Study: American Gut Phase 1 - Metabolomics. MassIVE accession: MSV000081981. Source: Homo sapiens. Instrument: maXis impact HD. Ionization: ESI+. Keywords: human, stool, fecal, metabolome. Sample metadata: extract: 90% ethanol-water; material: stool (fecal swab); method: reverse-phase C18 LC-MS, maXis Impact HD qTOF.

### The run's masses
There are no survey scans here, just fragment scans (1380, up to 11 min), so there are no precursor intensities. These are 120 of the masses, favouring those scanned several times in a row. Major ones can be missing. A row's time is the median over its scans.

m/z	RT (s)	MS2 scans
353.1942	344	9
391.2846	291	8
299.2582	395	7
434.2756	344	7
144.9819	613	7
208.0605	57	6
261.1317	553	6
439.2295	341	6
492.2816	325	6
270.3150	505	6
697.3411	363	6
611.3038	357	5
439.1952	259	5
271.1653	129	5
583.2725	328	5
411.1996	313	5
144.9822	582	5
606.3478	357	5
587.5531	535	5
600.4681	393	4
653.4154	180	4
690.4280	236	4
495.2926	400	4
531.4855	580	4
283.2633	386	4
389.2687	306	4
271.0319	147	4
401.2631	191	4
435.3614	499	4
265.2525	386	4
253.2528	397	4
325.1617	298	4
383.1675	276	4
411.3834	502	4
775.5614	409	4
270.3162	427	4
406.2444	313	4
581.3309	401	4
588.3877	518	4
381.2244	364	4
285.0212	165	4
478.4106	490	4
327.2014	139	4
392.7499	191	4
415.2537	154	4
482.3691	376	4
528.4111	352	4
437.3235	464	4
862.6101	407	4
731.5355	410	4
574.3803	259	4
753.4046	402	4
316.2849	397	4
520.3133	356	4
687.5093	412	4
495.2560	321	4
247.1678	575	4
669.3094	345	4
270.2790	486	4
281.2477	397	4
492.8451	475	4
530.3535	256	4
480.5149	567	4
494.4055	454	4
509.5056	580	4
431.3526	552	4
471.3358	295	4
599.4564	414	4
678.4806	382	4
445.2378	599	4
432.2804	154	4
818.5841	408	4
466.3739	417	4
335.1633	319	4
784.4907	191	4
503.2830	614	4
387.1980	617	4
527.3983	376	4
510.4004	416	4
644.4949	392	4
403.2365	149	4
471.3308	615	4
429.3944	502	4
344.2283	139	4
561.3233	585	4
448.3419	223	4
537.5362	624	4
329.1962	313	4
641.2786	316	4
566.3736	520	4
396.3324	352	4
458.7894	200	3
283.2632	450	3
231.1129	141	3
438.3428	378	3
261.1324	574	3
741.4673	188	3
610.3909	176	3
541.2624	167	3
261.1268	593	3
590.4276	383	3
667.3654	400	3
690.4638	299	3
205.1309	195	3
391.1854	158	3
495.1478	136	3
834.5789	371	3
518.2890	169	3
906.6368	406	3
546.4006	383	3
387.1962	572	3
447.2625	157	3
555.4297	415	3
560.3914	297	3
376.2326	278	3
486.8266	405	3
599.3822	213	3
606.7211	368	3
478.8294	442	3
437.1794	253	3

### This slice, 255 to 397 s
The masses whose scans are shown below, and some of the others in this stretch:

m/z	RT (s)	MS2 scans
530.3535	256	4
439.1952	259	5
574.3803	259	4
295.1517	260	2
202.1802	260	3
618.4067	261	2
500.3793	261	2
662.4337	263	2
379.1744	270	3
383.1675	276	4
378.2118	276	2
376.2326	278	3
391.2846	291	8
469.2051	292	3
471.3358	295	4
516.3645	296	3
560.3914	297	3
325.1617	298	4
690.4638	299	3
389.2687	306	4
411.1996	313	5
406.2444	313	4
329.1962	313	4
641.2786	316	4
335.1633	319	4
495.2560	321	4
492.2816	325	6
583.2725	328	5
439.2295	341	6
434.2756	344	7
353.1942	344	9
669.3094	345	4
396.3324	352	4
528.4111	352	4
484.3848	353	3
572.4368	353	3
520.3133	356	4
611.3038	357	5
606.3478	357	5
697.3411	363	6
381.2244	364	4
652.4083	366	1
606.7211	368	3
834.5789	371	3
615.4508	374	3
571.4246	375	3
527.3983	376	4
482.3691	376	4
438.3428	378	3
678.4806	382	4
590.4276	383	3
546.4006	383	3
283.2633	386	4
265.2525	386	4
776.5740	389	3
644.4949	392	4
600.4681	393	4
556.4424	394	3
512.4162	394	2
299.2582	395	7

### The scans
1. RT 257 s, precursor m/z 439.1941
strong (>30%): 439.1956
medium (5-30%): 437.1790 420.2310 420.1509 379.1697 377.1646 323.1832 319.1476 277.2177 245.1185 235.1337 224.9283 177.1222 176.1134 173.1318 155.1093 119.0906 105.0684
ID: Ion formula probably C20H32NaO9+. A better scan would help confirm this.

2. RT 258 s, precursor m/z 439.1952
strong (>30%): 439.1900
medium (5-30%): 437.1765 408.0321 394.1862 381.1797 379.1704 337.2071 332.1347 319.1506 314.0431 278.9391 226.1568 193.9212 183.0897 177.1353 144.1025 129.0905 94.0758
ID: Ion formula probably C20H32NaO9+. A better scan would help confirm this.

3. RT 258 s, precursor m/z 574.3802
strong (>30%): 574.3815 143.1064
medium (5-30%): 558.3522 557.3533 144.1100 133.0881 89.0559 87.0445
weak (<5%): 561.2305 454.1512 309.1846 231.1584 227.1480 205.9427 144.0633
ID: Ion formula probably C26H56NO12+. A better scan would help confirm this. Confidence 0.89.
Annotated peaks: 574.3815 = C26H56NO12+ (precursor); 557.3533 = C26H53O12+ (loss of NH3); 143.1064 = C8H15O2+; 87.0445 = C4H7O2+

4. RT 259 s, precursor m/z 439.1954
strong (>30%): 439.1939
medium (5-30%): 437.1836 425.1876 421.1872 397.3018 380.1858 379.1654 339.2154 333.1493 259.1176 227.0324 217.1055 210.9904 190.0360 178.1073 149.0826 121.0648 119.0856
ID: Ion formula probably C20H32NaO9+. A better scan would help confirm this.

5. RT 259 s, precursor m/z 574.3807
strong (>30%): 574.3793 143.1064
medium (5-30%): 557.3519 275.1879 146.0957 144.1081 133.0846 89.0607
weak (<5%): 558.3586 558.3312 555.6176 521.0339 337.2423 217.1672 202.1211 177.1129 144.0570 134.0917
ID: [M+NH4]+ of C26H52O12; best candidate, uncertain: CCCCCC(=O)OCCOCCOCCOCCOCCOCCOCCOCCOCCOCCO. Confidence 0.66. Likely class: Fatty Acyls.
Ranked candidates for C26H52O12 [M+NH4]+: CCCCCC(=O)OCCOCCOCCOCCOCCOCCOCCOCCOCCOCCO, p=0.66; CCC(C)(C)C(=O)OCCOCCOCCOCCOCCOCCOCCOCCOCCOCCO, p=0.04; other, p=0.30
Annotated peaks: 574.3793 = C26H56NO12+ (precursor); 557.3519 = C26H53O12+ (loss of NH3); 202.1211 = C13H16NO+; 177.1129 = C8H17O4+; 143.1064 = C8H15O2+

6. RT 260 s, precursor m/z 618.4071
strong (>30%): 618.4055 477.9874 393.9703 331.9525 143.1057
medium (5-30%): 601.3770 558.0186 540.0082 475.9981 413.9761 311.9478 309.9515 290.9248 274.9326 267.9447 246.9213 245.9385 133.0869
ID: The ion is C28H60NO13+. A better scan would help confirm this.

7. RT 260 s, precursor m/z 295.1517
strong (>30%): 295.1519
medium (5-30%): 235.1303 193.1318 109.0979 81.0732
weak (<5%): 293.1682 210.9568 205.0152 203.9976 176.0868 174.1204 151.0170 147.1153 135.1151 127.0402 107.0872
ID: Ion formula probably C14H24NaO5+. A better scan would help confirm this.

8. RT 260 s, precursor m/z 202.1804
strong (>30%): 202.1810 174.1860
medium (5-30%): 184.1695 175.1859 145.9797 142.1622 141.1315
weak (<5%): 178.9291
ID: The ion is C11H24NO2+. A better scan would help confirm this.

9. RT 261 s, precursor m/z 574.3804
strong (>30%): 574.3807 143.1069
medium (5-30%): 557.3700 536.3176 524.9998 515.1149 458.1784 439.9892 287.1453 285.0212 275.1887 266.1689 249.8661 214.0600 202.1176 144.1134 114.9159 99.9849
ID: Ion C26H56NO12+, likely [M+NH4]+ of C26H52O12; structure open. A better scan would help confirm this. Confidence 0.88.
Annotated peaks: 574.3807 = C26H56NO12+ (precursor); 143.1069 = C8H15O2+

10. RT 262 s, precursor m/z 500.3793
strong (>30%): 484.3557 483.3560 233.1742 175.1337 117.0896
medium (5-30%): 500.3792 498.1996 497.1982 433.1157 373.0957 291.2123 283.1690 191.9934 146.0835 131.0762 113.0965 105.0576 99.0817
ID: Ion formula probably C24H54NO9+.

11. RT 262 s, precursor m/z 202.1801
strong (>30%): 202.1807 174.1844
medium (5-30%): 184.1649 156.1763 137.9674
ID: Ion C11H24NO2+, likely [M+H]+ of C11H23NO2; structure open. A better scan would help confirm this. Confidence 0.82.
Annotated peaks: 202.1807 = C11H24NO2+ (precursor); 174.1844 = C10H24NO+ (loss of CO)

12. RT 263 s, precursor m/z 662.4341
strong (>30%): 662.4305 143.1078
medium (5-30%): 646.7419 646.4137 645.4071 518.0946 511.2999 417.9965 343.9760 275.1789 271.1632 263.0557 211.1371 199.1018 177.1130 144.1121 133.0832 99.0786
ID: The ion is C30H64NO14+. A better scan would help confirm this.

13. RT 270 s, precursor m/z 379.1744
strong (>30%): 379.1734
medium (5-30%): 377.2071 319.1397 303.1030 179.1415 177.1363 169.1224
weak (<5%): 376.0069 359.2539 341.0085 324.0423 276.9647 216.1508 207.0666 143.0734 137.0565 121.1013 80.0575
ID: Ion formula probably C18H28NaO7+. A better scan would help confirm this.

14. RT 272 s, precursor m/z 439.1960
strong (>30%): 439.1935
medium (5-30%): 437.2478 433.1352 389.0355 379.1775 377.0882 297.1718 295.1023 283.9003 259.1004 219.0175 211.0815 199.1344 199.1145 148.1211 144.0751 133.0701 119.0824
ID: Ion formula probably C20H32NaO9+. A better scan would help confirm this.

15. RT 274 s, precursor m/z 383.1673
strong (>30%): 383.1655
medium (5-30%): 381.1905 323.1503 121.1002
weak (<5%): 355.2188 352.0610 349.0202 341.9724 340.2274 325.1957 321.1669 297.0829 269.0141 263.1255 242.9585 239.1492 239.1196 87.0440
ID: Ion formula probably C17H28NaO8+. A better scan would help confirm this.

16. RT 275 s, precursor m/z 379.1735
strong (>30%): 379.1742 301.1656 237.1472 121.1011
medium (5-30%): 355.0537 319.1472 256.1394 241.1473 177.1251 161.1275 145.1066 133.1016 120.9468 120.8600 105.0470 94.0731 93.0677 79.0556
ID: Ion formula probably C20H27O7+. A better scan would help confirm this.

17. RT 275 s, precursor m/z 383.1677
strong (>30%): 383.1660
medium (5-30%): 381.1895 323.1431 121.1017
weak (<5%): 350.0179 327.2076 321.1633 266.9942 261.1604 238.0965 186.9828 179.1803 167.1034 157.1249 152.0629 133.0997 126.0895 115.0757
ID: Ion formula probably C17H28NaO8+. A better scan would help confirm this.

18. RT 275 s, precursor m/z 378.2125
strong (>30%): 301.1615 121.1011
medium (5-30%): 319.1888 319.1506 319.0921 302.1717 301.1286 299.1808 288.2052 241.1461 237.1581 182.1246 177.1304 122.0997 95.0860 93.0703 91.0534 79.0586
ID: Ion formula probably C17H32NO8+. Confidence 0.58.
Ranked candidates for C17H28O8 [M+NH4]+: C=CC(C)(CCC=C(C)C(=O)OC)OC1OC(CO)C(O)C(O)C1O, p=0.14; COC(=O)CC(OC1OC(COC(C)=O)C(C)C(C)C1C)C(=O)OC, p=0.03; other, p=0.83
Annotated peaks: 301.1286 = C14H21O7+; 121.1011 = C9H13+; 95.0860 = C7H11+; 93.0703 = C7H9+; 91.0534 = C7H7+

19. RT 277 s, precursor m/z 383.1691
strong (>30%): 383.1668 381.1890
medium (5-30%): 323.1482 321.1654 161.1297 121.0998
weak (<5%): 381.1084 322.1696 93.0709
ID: Ion C17H28NaO8+, likely [M+Na]+ of C17H28O8; structure open.

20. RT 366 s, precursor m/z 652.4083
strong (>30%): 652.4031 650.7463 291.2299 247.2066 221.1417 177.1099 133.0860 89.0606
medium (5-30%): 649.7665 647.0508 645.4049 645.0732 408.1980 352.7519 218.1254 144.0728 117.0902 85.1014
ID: By mass alone: 133.0860 C6H13O3+, 85.1014 C6H13+.

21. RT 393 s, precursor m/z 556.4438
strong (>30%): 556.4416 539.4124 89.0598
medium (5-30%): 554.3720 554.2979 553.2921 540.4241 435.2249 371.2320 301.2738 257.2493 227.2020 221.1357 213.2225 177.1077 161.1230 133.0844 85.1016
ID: Ion C28H62NO9+, likely [M+NH4]+ of C28H58O9; structure open.

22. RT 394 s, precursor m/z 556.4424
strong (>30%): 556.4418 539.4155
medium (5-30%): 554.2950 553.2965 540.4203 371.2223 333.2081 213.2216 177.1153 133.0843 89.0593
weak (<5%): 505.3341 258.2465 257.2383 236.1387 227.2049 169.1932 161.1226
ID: The ion is C28H62NO9+. A better scan would help confirm this. Confidence 0.94.
Annotated peaks: 556.4418 = C28H62NO9+ (precursor); 539.4155 = C28H59O9+ (loss of NH3); 213.2216 = C14H29O+; 177.1153 = C11H15NO+•; 89.0593 = C4H9O2+

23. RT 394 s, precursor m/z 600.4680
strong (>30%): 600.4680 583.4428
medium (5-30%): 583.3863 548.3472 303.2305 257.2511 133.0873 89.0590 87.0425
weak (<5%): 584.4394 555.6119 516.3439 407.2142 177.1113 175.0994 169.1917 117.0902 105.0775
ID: [M+NH4]+ of C30H62O10; a weak lead is Polidocanol, CCCCCCCCCCCCOCCOCCOCCOCCOCCOCCOCCOCCOCCO or something close to it. Confidence 0.61. Likely class: Organooxygen compounds.
Annotated peaks: 600.4680 = C30H66NO10+ (precursor); 583.4428 = C30H63O10+ (loss of NH3); 303.2305 = C20H31O2+; 177.1113 = C8H17O4+; 117.0902 = C6H13O2+; 89.0590 = C4H9O2+

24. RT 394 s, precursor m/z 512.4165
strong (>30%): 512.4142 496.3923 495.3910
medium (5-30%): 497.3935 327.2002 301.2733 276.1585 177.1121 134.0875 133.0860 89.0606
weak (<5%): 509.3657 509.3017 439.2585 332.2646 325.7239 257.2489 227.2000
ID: Ion formula probably C26H58NO8+. A better scan would help confirm this. Confidence 0.77.
Ranked candidates for C26H54O8 [M+NH4]+: Dodecylheptaglycol, CCCCCCCCCCCCOCCOCCOCCOCCOCCOCCOCCO, p=0.28; other, p=0.72
Annotated peaks: 512.4142 = C26H58NO8+ (precursor); 495.3910 = C26H55O8+ (loss of NH3); 327.2002 = C14H31O8+; 227.2000 = C14H27O2+; 177.1121 = C8H17O4+; 133.0860 = C6H13O3+

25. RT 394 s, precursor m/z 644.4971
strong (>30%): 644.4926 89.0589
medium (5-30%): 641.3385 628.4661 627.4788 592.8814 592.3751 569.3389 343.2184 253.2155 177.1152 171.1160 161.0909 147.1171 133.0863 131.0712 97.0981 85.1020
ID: The ion is C32H70NO11+. A better scan would help confirm this.

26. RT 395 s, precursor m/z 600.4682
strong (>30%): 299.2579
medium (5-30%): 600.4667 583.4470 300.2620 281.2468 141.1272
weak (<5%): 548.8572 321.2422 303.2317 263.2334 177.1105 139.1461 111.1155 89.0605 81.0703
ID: [M+NH4]+ of C30H62O10; a weak lead is Polidocanol, CCCCCCCCCCCCOCCOCCOCCOCCOCCOCCOCCOCCOCCO or something close to it. A better scan would help confirm this. Confidence 0.57.
Annotated peaks: 600.4667 = C30H66NO10+ (precursor); 303.2317 = C20H31O2+; 299.2579 = C18H35O3+; 281.2468 = C18H33O2+; 141.1272 = C9H17O+; 89.0605 = C4H9O2+

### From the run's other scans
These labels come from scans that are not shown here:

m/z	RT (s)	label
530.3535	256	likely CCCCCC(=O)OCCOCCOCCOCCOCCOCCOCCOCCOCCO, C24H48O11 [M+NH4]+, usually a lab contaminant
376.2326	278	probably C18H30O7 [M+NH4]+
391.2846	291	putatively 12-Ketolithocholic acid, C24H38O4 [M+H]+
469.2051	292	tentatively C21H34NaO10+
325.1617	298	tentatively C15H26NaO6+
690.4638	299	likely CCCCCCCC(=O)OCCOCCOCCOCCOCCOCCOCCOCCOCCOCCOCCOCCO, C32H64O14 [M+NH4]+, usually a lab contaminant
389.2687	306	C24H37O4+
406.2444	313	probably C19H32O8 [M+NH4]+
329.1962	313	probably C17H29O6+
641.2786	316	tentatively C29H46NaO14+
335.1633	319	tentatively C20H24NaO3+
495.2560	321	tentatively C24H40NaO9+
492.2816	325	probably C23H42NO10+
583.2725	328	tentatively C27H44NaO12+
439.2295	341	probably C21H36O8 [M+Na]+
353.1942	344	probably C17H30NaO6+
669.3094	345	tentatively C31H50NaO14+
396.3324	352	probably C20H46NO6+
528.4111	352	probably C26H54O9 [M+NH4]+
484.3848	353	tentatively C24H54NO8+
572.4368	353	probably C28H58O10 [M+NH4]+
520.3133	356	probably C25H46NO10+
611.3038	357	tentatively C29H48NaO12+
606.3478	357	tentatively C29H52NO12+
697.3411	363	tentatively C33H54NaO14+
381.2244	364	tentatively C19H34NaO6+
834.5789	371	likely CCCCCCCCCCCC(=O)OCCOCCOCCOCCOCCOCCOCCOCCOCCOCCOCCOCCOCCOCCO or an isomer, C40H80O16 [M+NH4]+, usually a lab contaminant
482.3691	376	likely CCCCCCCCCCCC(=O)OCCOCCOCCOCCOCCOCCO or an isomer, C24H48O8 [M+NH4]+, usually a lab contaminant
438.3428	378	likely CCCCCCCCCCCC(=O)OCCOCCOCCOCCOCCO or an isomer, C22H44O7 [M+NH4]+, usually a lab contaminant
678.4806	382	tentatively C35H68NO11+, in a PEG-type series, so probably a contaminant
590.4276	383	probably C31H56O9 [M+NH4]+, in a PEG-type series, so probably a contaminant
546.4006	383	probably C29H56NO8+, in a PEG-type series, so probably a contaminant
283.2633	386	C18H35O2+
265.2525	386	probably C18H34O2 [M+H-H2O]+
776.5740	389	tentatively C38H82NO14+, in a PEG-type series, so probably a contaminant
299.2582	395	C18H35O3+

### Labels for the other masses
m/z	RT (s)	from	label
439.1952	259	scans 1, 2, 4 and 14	tentatively C20H32NaO9+
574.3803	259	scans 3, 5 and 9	tentatively CCCCCC(=O)OCCOCCOCCOCCOCCOCCOCCOCCOCCOCCO, C26H52O12 [M+NH4]+, usually a lab contaminant
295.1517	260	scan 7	tentatively C14H24NaO5+
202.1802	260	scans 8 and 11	probably C11H23NO2 [M+H]+
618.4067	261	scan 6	probably C28H60NO13+, in a PEG-type series, so probably a contaminant
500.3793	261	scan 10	tentatively C24H54NO9+
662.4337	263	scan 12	probably C30H64NO14+, in a PEG-type series, so probably a contaminant
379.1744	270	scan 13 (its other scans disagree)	tentatively C18H28NaO7+
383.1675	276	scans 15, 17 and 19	probably C17H28O8 [M+Na]+
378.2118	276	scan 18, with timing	probably [M+NH4]+ of the molecule that gives 383.1675 (C17H28O8)
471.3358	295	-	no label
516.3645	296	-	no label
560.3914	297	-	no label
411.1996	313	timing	probably [M+Na]+ of the molecule that gives 406.2444 (C19H32O8)
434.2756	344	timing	probably [M+NH4]+ of the molecule that gives 439.2295 (C21H36O8)
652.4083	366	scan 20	no label
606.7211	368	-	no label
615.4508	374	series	probably an ethoxylated polymer, one of a series 44.026 Da apart in neutral mass
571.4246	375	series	probably an ethoxylated polymer, one of a series 44.026 Da apart in neutral mass
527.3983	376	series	probably an ethoxylated polymer, one of a series 44.026 Da apart in neutral mass
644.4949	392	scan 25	probably C32H70NO11+, in a PEG-type series, so probably a contaminant
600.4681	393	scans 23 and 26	tentatively Polidocanol or an isomer, C30H62O10 [M+NH4]+, usually a lab contaminant
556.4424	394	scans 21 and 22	probably C28H58O9 [M+NH4]+, in a PEG-type series, so probably a contaminant
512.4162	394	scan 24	tentatively C26H58NO8+, in a PEG-type series, so probably a contaminant

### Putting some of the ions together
- At 276 s, 2 masses probably come from one molecule, C17H28O8: 383.1675 [M+Na]+ and 378.2118 [M+NH4]+.
- At 313 s, 2 masses probably come from one molecule, C19H32O8: 406.2444 [M+NH4]+ and 411.1996 [M+Na]+.
- At 341 s, 2 masses probably come from one molecule, C21H36O8: 439.2295 [M+Na]+ and 434.2756 [M+NH4]+.